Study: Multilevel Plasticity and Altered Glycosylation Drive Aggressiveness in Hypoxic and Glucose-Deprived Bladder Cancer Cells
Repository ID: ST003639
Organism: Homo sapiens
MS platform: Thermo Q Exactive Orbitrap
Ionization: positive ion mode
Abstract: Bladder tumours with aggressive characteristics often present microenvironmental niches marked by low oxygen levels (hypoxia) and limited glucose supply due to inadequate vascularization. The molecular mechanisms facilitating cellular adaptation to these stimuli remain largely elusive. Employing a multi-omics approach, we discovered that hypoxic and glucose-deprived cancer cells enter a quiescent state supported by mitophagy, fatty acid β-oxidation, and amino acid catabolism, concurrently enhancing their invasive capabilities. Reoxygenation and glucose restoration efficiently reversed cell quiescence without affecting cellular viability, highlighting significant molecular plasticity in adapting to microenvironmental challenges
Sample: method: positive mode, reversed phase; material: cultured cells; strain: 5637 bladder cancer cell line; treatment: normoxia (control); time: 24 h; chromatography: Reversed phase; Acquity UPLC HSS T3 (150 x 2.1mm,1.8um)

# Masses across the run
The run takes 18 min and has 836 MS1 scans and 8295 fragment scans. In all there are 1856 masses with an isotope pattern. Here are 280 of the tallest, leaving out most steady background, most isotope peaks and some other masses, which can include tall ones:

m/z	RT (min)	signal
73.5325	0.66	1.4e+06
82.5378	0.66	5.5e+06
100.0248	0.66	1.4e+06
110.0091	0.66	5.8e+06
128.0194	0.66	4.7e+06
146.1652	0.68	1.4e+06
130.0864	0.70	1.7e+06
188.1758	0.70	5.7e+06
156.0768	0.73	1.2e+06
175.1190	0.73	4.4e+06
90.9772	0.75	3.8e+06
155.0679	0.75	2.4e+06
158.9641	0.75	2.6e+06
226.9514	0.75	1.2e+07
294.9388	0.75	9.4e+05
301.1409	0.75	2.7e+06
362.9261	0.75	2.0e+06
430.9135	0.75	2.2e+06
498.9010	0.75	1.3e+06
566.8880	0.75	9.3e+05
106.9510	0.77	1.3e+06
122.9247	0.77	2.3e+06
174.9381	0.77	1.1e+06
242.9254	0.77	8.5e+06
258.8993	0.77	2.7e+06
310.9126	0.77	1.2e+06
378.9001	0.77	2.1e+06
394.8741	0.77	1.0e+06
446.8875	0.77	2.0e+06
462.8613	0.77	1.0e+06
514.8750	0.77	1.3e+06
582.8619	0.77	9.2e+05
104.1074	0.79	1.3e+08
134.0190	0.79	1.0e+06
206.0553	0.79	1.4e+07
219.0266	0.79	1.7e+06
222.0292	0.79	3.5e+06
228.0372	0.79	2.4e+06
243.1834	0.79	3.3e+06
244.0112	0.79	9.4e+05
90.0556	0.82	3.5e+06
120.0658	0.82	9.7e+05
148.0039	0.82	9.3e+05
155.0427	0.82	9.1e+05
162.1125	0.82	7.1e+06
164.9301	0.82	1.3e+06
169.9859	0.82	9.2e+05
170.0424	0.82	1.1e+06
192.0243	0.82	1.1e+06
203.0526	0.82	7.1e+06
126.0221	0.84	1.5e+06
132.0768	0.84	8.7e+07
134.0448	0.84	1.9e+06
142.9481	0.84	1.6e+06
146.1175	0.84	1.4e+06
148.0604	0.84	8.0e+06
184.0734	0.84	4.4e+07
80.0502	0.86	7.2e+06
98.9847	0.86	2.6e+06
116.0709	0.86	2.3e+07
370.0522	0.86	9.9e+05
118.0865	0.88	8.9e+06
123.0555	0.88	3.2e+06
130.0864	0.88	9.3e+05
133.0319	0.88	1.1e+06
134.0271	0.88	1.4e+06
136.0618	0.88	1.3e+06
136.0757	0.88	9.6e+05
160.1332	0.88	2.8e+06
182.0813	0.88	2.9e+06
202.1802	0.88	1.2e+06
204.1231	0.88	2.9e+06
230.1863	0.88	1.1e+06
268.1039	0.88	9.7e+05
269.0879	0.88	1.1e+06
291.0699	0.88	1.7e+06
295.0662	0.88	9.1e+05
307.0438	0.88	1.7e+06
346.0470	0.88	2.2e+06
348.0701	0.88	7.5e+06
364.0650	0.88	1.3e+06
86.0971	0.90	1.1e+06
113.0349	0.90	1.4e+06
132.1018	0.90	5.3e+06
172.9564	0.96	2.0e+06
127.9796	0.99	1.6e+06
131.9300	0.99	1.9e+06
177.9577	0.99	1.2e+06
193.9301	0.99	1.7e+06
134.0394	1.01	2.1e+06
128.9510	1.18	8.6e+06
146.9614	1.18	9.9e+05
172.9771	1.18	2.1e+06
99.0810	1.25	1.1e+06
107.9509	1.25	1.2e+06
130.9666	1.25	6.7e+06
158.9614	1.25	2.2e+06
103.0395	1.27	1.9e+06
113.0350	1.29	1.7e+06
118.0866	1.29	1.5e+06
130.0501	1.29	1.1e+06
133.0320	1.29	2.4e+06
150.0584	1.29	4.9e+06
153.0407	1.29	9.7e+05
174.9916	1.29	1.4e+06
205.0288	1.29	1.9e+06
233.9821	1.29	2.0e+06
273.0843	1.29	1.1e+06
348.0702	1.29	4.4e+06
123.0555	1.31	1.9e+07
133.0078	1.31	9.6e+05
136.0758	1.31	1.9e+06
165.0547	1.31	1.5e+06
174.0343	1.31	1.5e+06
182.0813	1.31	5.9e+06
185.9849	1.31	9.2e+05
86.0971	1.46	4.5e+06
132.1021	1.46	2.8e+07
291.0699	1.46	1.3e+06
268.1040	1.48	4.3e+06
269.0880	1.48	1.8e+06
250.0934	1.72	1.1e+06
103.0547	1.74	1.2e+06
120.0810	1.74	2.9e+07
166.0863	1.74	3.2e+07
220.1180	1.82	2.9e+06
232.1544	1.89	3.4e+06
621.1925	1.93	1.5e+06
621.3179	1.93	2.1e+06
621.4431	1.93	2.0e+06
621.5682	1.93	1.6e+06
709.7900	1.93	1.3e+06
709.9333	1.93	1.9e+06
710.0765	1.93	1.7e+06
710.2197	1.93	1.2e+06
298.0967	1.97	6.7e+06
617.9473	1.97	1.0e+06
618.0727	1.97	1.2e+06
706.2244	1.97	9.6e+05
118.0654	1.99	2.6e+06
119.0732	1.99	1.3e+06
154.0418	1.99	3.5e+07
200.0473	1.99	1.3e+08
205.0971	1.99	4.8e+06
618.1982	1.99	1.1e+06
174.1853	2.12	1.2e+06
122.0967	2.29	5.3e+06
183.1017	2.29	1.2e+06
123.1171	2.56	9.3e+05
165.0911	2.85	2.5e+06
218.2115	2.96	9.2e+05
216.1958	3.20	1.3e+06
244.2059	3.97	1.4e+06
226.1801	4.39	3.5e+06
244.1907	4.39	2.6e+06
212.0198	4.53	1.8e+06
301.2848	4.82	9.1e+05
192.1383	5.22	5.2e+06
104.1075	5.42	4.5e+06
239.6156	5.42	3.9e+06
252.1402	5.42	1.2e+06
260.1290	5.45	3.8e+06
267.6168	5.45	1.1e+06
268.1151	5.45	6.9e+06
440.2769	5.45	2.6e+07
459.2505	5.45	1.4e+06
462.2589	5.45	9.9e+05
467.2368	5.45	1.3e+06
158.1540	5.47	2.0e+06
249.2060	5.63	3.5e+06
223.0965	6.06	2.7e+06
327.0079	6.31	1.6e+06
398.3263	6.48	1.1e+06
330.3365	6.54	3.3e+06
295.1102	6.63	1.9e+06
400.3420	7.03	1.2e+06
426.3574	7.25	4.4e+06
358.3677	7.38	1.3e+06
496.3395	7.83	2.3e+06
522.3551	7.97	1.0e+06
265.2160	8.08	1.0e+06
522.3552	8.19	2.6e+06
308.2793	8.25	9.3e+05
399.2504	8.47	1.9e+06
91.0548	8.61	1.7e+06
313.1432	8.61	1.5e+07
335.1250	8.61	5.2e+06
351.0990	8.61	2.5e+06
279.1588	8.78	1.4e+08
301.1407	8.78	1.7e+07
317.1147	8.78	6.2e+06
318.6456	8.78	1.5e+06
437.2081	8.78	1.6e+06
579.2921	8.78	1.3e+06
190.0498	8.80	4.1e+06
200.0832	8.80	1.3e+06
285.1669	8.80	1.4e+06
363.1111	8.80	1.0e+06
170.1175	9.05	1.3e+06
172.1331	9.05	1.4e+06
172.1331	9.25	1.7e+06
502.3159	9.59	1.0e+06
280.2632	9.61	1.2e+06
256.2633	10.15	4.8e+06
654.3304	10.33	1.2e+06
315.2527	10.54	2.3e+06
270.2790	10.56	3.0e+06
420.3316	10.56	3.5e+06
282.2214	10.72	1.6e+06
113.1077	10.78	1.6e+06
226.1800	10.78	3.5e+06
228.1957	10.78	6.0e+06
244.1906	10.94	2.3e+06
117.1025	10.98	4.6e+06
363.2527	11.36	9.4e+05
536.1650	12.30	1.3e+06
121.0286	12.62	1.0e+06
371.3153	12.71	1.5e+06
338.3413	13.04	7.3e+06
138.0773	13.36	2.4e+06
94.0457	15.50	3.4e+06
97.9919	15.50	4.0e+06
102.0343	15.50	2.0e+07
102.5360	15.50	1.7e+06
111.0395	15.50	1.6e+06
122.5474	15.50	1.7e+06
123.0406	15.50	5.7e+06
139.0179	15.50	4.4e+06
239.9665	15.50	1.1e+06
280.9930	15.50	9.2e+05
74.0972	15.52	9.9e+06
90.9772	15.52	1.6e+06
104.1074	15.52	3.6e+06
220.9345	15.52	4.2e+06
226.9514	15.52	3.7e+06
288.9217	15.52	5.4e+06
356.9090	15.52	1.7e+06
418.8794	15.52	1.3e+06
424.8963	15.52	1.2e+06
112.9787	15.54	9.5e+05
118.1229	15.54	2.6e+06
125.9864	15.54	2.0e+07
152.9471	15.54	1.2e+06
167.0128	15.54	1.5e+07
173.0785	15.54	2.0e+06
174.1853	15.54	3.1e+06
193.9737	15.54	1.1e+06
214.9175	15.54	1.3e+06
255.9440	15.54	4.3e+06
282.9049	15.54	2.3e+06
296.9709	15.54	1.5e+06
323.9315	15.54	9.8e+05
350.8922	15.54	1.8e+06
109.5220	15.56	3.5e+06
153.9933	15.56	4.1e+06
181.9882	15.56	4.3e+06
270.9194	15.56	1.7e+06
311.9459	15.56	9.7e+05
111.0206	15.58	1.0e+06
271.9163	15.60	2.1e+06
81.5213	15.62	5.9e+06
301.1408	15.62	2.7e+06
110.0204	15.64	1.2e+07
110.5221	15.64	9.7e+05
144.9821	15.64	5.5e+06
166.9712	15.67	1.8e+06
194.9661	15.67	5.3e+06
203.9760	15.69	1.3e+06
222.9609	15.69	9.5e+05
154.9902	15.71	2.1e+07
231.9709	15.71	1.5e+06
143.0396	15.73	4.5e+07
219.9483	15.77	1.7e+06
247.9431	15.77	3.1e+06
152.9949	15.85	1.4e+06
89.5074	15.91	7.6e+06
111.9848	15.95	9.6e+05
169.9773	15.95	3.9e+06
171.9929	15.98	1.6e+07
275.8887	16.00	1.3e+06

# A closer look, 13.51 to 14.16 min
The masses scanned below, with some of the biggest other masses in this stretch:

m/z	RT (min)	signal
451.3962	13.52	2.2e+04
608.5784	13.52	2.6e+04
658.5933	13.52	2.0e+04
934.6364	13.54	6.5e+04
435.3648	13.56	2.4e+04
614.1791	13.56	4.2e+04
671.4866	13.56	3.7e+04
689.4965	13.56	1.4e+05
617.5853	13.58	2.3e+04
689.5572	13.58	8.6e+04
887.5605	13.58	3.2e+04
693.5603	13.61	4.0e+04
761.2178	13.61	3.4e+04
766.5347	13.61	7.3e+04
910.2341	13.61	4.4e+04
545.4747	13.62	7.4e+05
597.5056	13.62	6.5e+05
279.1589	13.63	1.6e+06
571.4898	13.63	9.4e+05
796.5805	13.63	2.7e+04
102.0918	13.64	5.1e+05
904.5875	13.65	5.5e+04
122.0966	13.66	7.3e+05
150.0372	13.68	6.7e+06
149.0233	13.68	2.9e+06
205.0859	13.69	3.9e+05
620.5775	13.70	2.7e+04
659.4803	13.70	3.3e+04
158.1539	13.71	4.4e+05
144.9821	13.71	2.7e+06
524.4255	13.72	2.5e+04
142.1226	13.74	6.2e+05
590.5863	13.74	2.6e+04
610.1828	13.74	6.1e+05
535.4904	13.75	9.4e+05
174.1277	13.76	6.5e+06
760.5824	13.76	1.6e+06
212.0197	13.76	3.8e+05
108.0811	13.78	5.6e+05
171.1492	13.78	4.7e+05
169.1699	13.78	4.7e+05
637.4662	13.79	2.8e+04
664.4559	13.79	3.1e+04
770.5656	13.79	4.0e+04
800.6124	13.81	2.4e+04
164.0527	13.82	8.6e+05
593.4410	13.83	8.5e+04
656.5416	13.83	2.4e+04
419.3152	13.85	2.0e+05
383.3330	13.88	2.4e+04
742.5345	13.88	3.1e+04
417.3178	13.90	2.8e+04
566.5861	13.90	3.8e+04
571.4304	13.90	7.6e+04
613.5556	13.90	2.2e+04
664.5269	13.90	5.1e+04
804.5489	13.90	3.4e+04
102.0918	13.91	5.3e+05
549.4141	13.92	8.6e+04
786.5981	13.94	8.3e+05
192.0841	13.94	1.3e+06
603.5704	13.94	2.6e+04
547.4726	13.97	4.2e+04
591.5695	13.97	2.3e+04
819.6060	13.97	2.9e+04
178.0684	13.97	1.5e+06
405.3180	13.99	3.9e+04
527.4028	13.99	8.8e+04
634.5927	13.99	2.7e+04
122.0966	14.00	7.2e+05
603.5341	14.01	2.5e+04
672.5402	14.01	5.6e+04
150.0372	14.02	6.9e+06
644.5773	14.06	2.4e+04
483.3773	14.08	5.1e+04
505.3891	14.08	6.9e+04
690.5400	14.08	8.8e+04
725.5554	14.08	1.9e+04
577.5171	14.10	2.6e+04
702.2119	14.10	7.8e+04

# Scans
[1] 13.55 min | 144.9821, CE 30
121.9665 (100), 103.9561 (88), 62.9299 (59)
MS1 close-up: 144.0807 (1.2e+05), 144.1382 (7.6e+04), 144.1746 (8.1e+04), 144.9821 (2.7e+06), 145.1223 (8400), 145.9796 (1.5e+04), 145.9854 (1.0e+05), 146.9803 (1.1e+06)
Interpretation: Reads as inorganic or metal-containing ion. Estimated probability 0.80.

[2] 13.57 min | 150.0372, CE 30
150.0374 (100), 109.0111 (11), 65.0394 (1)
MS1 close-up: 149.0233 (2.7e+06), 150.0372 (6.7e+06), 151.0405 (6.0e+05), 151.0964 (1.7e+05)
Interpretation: Composition C8H8NS+; not identified further. Estimated probability 1.00.

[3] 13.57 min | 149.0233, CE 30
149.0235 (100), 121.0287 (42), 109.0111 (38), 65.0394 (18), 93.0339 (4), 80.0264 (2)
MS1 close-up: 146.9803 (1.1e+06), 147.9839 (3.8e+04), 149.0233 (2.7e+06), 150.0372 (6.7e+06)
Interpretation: Composition C8H5O3+; not identified further. May be an in-source fragment. Estimated probability 1.00.

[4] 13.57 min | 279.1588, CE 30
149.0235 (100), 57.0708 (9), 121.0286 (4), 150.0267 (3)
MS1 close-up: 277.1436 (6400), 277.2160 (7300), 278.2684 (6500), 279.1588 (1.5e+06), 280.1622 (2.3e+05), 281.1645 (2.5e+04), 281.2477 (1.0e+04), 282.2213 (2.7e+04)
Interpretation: Tentatively Dibutyl phthalate, CCCCOC(=O)c1ccccc1C(=O)OCCCC or a related isomer (C16H22O4, [M+H]+). Estimated probability 0.68. Likely class: Benzene and substituted derivatives.

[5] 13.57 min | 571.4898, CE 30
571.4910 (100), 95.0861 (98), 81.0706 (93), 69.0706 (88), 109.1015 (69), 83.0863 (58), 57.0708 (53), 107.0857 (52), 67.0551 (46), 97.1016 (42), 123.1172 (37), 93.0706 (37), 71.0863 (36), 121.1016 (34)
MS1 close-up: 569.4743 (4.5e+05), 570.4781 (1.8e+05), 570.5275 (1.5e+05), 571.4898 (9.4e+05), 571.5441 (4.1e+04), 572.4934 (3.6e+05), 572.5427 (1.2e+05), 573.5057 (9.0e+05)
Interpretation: Low-mass fragments fit 109.1015 C8H13+, 95.0861 C7H11+, 83.0863 C6H11+, 81.0706 C6H9+, 69.0706 C5H9+.

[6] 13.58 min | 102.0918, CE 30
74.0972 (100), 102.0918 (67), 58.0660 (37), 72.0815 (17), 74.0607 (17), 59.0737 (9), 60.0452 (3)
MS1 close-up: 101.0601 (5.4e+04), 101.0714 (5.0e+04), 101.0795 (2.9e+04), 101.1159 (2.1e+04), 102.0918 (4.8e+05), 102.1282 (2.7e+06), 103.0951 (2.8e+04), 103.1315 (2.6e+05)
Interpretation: Composition C5H12NO+; not identified further. Estimated probability 0.94.

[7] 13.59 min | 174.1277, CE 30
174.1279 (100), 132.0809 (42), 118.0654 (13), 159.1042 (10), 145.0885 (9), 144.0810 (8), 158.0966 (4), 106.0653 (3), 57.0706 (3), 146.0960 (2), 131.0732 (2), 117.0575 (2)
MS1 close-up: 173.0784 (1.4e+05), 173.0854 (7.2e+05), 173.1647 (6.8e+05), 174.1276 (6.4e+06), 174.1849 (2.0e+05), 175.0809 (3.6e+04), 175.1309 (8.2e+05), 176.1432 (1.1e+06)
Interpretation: Losses from the precursor: C3H6 to 132.0809, C4H8 to 118.0654. [M+H]+ of C12H15N, probably 2,2,4-Trimethyl-1,2-dihydroquinoline, CC1=CC(C)(C)Nc2ccccc21. Estimated probability 0.88. Likely class: Quinolines and derivatives.
Candidates for C12H15N [M+H]+, with the chance of each:
2,2,4-Trimethyl-1,2-dihydroquinoline, CC1=CC(C)(C)Nc2ccccc21 0.88
other 0.12

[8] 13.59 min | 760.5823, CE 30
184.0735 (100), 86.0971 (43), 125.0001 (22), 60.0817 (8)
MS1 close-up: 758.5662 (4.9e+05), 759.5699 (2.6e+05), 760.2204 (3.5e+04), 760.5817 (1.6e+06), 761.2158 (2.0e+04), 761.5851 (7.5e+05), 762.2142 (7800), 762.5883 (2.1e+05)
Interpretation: Level 3: PC 34:1 | C42H82NO8P | [M+H]+.

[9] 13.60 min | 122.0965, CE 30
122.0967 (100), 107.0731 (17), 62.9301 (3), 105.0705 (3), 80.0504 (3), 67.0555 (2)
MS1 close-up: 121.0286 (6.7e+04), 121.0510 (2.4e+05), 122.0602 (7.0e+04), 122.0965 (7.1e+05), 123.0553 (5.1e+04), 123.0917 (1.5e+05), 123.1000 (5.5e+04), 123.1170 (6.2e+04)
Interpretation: Ion C8H12N+, likely [M+H]+ of C8H11N; structure open. Estimated probability 0.91.

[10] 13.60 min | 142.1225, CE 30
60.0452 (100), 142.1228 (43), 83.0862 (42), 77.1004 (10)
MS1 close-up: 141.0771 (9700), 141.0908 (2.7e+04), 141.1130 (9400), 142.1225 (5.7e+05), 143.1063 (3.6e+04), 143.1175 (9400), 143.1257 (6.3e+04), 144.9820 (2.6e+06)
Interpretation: Ion C8H16NO+, likely [M+H]+ of C8H15NO; structure open. Estimated probability 0.75.
Candidates for C8H15NO [M+H]+, with the chance of each:
N-Cyclohexylacetamide, CC(=O)NC1CCCCC1 0.22
other 0.78

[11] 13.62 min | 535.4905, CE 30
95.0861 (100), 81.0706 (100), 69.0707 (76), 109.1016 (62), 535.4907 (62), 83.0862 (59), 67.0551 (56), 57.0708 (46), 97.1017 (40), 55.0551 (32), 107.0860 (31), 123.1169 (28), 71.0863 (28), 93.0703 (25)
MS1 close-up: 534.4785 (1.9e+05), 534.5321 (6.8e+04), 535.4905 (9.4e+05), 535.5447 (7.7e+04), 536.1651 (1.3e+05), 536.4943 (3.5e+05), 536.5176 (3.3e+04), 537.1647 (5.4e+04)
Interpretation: Low-mass fragments fit 109.1016 C8H13+, 95.0861 C7H11+, 83.0862 C6H11+, 81.0706 C6H9+, 69.0707 C5H9+. Candidate ion formulas, none certain: C35H67OS+ 0.41.

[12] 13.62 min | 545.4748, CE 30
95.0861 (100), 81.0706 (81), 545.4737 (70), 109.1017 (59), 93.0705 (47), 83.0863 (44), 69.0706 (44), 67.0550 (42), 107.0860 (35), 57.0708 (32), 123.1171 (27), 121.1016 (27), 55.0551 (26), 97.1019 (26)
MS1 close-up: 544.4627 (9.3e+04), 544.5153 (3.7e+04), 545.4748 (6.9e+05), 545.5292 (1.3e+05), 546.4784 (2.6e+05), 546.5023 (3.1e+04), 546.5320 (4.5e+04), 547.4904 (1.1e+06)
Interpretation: Low-mass fragments fit 109.1017 C8H13+, 95.0861 C7H11+, 93.0705 C7H9+, 83.0863 C6H11+, 81.0706 C6H9+.

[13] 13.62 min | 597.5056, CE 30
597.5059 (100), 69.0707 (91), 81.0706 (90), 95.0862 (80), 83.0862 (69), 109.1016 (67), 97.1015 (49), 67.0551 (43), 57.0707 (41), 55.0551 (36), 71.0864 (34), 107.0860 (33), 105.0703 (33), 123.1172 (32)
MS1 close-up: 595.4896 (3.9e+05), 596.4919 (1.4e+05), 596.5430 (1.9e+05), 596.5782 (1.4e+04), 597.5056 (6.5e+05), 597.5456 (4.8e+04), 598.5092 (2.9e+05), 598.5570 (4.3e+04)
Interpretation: Low-mass fragments fit 109.1016 C8H13+, 95.0862 C7H11+, 83.0862 C6H11+, 81.0706 C6H9+, 69.0707 C5H9+.

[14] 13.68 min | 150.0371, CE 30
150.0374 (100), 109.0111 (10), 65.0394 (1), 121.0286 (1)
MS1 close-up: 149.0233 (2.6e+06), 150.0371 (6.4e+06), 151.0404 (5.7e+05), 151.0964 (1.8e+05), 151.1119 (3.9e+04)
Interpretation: Composition C8H8NS+; not identified further. Estimated probability 1.00. Likely class: Benzothiazoles.

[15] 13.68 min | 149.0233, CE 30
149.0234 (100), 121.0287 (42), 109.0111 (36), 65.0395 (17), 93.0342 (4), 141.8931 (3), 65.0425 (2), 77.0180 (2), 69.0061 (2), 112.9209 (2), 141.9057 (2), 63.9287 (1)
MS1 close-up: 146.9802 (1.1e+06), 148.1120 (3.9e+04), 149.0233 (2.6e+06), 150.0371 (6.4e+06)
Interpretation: Composition C8H5O3+; not identified further. Estimated probability 1.00.

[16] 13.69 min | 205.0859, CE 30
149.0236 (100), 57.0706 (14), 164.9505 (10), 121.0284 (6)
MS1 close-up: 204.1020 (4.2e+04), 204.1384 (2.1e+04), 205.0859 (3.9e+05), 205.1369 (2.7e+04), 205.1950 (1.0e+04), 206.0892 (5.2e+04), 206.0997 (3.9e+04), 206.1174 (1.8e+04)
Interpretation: Composition C12H13O3+; not identified further. Estimated probability 1.00.

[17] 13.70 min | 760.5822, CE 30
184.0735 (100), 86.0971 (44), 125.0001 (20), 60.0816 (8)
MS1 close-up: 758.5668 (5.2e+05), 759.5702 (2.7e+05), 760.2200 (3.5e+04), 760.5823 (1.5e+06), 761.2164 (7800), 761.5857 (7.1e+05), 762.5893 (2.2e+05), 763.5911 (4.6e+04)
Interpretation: PC 34:1, C42H82NO8P, [M+H]+; phosphatidylcholine by its class-specific fragments. Sum composition; the individual chains are not resolved.

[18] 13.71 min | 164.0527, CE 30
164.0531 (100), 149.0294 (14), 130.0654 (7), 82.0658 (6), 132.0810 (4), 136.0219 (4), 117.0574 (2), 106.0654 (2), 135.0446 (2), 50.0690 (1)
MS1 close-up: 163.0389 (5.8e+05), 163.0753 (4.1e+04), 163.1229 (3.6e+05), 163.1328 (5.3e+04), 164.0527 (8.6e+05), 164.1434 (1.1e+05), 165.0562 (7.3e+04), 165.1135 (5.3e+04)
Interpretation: Ion C9H10NS+, likely [M+H]+ of C9H9NS; structure open. Estimated probability 0.85.
Candidates for C9H9NS [M+H]+, with the chance of each:
2-ethyl-1,3-benzothiazole, CCc1nc2ccccc2s1 0.21
other 0.79

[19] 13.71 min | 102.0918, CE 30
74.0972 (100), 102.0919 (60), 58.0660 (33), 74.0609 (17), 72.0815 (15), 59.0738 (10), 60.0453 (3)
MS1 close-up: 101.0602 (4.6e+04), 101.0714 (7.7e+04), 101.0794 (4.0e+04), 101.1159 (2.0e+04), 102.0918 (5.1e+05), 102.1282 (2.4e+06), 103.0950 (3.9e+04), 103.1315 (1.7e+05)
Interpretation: Composition C5H12NO+; not identified further. Estimated probability 0.94.

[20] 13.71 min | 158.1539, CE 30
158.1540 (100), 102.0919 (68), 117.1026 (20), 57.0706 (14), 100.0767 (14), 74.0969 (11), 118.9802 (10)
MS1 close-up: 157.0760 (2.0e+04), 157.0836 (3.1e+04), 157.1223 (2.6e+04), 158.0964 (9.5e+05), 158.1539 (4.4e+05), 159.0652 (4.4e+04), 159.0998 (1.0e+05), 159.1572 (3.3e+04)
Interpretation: Ion C9H20NO+, likely [M+H]+ of C9H19NO; structure open. Estimated probability 0.96.
Candidates for C9H19NO [M+H]+, with the chance of each:
isovaleryl diethylamide, CCN(CC)C(=O)CC(C)C 0.08
N,N-diethylpentanamide, CCCCC(=O)N(CC)CC 0.04
N-(2-methylpropyl)pentanamide, CCCCC(=O)NCC(C)C 0.03
other 0.85

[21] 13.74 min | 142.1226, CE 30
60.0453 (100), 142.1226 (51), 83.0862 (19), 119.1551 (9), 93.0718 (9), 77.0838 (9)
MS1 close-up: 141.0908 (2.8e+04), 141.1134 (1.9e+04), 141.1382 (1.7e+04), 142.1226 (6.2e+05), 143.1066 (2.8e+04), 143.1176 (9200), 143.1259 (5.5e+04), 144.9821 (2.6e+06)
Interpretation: Composition C8H16NO+; not identified further. Estimated probability 0.98.
Candidates for C8H15NO [M+H]+, with the chance of each:
N-Cyclohexylacetamide, CC(=O)NC1CCCCC1 0.47
(NE)-N-(1-cyclohexylethylidene)hydroxylamine, CC(=NO)C1CCCCC1 0.05
other 0.48

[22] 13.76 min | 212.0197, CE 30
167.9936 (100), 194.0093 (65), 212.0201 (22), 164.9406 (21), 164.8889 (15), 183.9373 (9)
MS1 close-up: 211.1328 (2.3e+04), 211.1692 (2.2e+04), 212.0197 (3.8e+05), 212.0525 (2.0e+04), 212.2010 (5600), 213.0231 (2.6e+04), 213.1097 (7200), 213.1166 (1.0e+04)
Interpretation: Ion C9H10NOS2+, likely [M+H]+ of C9H9NOS2; structure open. Estimated probability 0.96. Likely class: Benzothiazoles.
Candidates for C9H9NOS2 [M+H]+, with the chance of each:
2-(1,3-benzothiazol-2-ylsulfanyl)ethanol, OCCSc1nc2ccccc2s1 0.39
1-(1,3-benzothiazol-2-ylsulfanyl)ethanol, CC(O)Sc1nc2ccccc2s1 0.15
3-(1-hydroxyethyl)-1,3-benzothiazole-2-thione, CC(O)n1c(=S)sc2ccccc21 0.05
other 0.41

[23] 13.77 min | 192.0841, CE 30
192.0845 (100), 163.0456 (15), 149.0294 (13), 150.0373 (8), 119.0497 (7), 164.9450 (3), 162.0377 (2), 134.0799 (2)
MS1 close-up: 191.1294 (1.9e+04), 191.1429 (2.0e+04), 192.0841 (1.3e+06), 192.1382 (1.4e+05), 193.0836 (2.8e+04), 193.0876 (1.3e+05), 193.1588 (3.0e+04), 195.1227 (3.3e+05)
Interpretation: Composition C11H14NS+; not identified further. Estimated probability 0.99.

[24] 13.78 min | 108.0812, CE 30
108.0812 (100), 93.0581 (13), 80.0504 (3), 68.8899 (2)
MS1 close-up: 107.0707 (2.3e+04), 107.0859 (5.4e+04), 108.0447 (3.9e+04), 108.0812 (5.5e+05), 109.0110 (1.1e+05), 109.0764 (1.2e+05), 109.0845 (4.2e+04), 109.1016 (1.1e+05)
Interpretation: Composition C7H10N+; not identified further. Estimated probability 0.92.
Candidates for C7H9N [M+H]+, with the chance of each:
3-ethylpyridine, CCc1cccnc1 0.37
4-Methylaniline, Cc1ccc(N)cc1 0.10
N-Methylaniline, CNc1ccccc1 0.07
other 0.46

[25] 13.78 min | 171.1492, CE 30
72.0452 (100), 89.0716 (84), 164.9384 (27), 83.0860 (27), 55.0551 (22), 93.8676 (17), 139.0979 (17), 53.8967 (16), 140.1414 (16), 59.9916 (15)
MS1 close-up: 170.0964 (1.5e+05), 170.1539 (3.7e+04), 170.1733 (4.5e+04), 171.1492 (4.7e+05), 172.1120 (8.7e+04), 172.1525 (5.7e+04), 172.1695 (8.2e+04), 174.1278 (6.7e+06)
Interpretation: Ion C9H19N2O+, likely [M+H]+ of C9H18N2O; structure open. Estimated probability 0.94.
Candidates for C9H18N2O [M+H]+, with the chance of each:
3-Cyclohexyl-1,1-dimethylurea, CN(C)C(=O)NC1CCCCC1 0.25
other 0.75

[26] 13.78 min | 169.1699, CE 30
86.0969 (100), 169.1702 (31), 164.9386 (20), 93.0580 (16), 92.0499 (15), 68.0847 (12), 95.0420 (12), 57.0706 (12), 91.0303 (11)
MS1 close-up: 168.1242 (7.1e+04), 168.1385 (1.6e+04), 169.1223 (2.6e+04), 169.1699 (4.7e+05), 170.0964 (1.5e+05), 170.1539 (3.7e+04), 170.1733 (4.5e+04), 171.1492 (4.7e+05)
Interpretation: Composition C10H21N2+; not identified further. Estimated probability 0.99.

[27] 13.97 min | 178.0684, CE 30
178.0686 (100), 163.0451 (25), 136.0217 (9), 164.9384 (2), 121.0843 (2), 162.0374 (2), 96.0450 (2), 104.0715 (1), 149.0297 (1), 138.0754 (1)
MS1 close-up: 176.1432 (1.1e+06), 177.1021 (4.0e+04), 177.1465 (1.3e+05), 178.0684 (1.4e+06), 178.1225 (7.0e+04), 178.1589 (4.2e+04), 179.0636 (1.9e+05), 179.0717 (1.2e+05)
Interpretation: Ion C10H12NS+, likely [M+H]+ of C10H11NS; structure open. Estimated probability 0.96.
Candidates for C10H11NS [M+H]+, with the chance of each:
2-propan-2-yl-1,3-benzothiazole, CC(C)c1nc2ccccc2s1 0.07
2-propan-2-ylthieno[2,3-b]pyridine, CC(C)c1cc2cccnc2s1 0.04
other 0.89

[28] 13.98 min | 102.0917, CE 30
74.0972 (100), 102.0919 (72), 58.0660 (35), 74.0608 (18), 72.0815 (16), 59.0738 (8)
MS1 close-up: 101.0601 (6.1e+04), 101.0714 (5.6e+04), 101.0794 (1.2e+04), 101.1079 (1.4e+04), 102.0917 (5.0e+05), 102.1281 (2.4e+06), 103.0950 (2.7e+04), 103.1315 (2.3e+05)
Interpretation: Composition C5H12NO+; not identified further. Estimated probability 0.94.

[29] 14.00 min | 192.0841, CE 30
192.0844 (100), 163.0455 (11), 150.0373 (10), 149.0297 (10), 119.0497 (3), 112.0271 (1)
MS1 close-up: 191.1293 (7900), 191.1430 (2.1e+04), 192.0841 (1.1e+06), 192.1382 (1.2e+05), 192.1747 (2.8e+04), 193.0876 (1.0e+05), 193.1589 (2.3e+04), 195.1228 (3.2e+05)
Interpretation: Composition C11H14NS+; not identified further. Estimated probability 0.99.

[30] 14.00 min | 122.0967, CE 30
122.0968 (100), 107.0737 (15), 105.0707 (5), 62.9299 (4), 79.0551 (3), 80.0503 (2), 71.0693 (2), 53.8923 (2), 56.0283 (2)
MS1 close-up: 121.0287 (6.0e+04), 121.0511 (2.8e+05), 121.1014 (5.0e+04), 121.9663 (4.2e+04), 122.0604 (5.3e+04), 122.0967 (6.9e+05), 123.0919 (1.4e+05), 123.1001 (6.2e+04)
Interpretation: Ion C8H12N+, likely [M+H]+ of C8H11N; structure open. Estimated probability 0.98. Likely class: Benzene and substituted derivatives.
Candidates for C8H11N [M+H]+, with the chance of each:
2,5-Xylidine, Cc1ccc(C)c(N)c1 0.41
2,3-Xylidine, Cc1cccc(N)c1C 0.10
3,5-Xylidine, Cc1cc(C)cc(N)c1 0.09
2,4-Dimethylaniline, Cc1ccc(N)c(C)c1 0.08
other 0.32

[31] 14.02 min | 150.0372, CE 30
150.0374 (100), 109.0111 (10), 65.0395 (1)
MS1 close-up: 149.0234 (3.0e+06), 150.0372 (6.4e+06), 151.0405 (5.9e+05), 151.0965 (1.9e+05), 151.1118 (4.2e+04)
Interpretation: Composition C8H8NS+; not identified further. Estimated probability 1.00. Likely class: Benzothiazoles.

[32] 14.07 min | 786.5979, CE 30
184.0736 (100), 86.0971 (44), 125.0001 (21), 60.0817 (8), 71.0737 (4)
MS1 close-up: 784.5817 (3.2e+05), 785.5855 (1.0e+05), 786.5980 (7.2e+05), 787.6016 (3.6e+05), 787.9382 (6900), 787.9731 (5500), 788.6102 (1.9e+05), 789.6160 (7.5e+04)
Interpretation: phosphatidylcholine; PC 36:2; C44H84NO8P; [M+H]+.

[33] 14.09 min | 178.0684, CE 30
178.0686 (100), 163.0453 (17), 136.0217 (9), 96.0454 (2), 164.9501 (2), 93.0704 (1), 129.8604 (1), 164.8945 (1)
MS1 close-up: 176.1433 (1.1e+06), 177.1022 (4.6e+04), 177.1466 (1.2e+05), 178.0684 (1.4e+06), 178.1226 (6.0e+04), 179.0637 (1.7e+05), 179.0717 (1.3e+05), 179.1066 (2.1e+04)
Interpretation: Composition C10H12NS+; not identified further. Estimated probability 0.99.

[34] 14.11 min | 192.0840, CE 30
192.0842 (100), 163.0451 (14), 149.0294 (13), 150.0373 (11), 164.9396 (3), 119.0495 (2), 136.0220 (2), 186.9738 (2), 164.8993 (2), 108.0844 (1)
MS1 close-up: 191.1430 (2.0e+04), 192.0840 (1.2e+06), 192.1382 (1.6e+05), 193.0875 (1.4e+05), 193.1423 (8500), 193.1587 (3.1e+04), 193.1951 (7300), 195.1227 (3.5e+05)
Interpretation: Composition C11H14NS+; not identified further. Estimated probability 0.99.

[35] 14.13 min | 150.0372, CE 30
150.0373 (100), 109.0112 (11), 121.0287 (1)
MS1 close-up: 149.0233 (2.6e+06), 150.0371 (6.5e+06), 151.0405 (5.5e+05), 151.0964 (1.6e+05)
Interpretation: Composition C8H8NS+; not identified further. Estimated probability 1.00.

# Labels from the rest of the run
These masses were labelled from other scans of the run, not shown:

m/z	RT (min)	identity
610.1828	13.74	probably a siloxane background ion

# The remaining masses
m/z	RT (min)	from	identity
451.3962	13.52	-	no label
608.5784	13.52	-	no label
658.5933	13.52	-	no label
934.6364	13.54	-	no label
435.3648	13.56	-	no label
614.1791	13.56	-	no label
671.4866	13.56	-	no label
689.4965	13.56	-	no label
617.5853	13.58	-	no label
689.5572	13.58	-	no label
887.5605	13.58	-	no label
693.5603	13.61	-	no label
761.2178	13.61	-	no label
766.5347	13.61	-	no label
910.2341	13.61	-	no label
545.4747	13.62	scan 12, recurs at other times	no label (perhaps background, or a peak's tail)
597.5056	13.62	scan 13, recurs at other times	no label (perhaps background, or a peak's tail)
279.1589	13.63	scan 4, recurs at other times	tentatively Dibutyl phthalate or an isomer, C16H22O4 [M+H]+, usually a lab contaminant (perhaps background, or a peak's tail)
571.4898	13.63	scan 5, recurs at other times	no label (perhaps background, or a peak's tail)
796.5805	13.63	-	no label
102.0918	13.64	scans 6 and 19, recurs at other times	C5H12NO+ (perhaps background, or a peak's tail)
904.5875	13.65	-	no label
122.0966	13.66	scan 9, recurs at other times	probably C8H11N [M+H]+ (perhaps background, or a peak's tail)
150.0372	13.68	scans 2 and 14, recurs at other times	C8H8NS+ (perhaps background, or a peak's tail)
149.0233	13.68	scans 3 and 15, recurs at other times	C8H5O3+ (perhaps background, or a peak's tail)
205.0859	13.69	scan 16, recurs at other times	C12H13O3+ (perhaps background, or a peak's tail)
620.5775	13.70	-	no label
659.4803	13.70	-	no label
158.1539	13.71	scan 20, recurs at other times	probably C9H19NO [M+H]+ (perhaps background, or a peak's tail)
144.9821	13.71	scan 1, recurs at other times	probably an inorganic or metal-containing ion (perhaps background, or a peak's tail)
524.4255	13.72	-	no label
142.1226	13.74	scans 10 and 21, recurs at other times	probably C8H15NO [M+H]+ (perhaps background, or a peak's tail)
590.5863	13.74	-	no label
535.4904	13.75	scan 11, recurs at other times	no label (perhaps background, or a peak's tail)
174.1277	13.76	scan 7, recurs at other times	likely 2,2,4-Trimethyl-1,2-dihydroquinoline, C12H15N [M+H]+, usually a lab contaminant (perhaps background, or a peak's tail)
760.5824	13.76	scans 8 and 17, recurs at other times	PC 34:1, C42H82NO8P [M+H]+ (perhaps background, or a peak's tail)
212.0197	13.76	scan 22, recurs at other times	probably C9H9NOS2 [M+H]+ (perhaps background, or a peak's tail)
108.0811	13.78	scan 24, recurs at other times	C7H10N+ (perhaps background, or a peak's tail)
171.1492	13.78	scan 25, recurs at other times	probably C9H18N2O [M+H]+ (perhaps background, or a peak's tail)
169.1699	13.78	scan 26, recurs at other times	C10H21N2+ (perhaps background, or a peak's tail)
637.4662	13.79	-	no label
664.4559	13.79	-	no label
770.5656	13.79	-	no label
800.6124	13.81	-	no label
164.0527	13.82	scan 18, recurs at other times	probably C9H9NS [M+H]+ (perhaps background, or a peak's tail)
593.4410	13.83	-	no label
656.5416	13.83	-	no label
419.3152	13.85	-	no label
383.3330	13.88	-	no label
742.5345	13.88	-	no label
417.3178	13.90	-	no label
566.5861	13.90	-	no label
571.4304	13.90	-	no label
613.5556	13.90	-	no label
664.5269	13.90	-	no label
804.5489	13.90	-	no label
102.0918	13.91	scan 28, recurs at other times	C5H12NO+ (perhaps background, or a peak's tail)
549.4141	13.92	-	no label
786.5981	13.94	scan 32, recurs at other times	PC 36:2, C44H84NO8P [M+H]+ (perhaps background, or a peak's tail)
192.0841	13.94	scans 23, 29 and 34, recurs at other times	C11H14NS+ (perhaps background, or a peak's tail)
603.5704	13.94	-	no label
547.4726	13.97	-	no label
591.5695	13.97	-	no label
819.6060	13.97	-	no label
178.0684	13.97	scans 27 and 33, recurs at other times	probably C10H11NS [M+H]+ (perhaps background, or a peak's tail)
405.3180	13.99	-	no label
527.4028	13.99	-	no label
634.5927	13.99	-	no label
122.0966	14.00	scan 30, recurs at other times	probably C8H11N [M+H]+ (perhaps background, or a peak's tail)
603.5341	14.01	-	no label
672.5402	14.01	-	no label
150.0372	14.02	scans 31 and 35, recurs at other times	C8H8NS+ (perhaps background, or a peak's tail)
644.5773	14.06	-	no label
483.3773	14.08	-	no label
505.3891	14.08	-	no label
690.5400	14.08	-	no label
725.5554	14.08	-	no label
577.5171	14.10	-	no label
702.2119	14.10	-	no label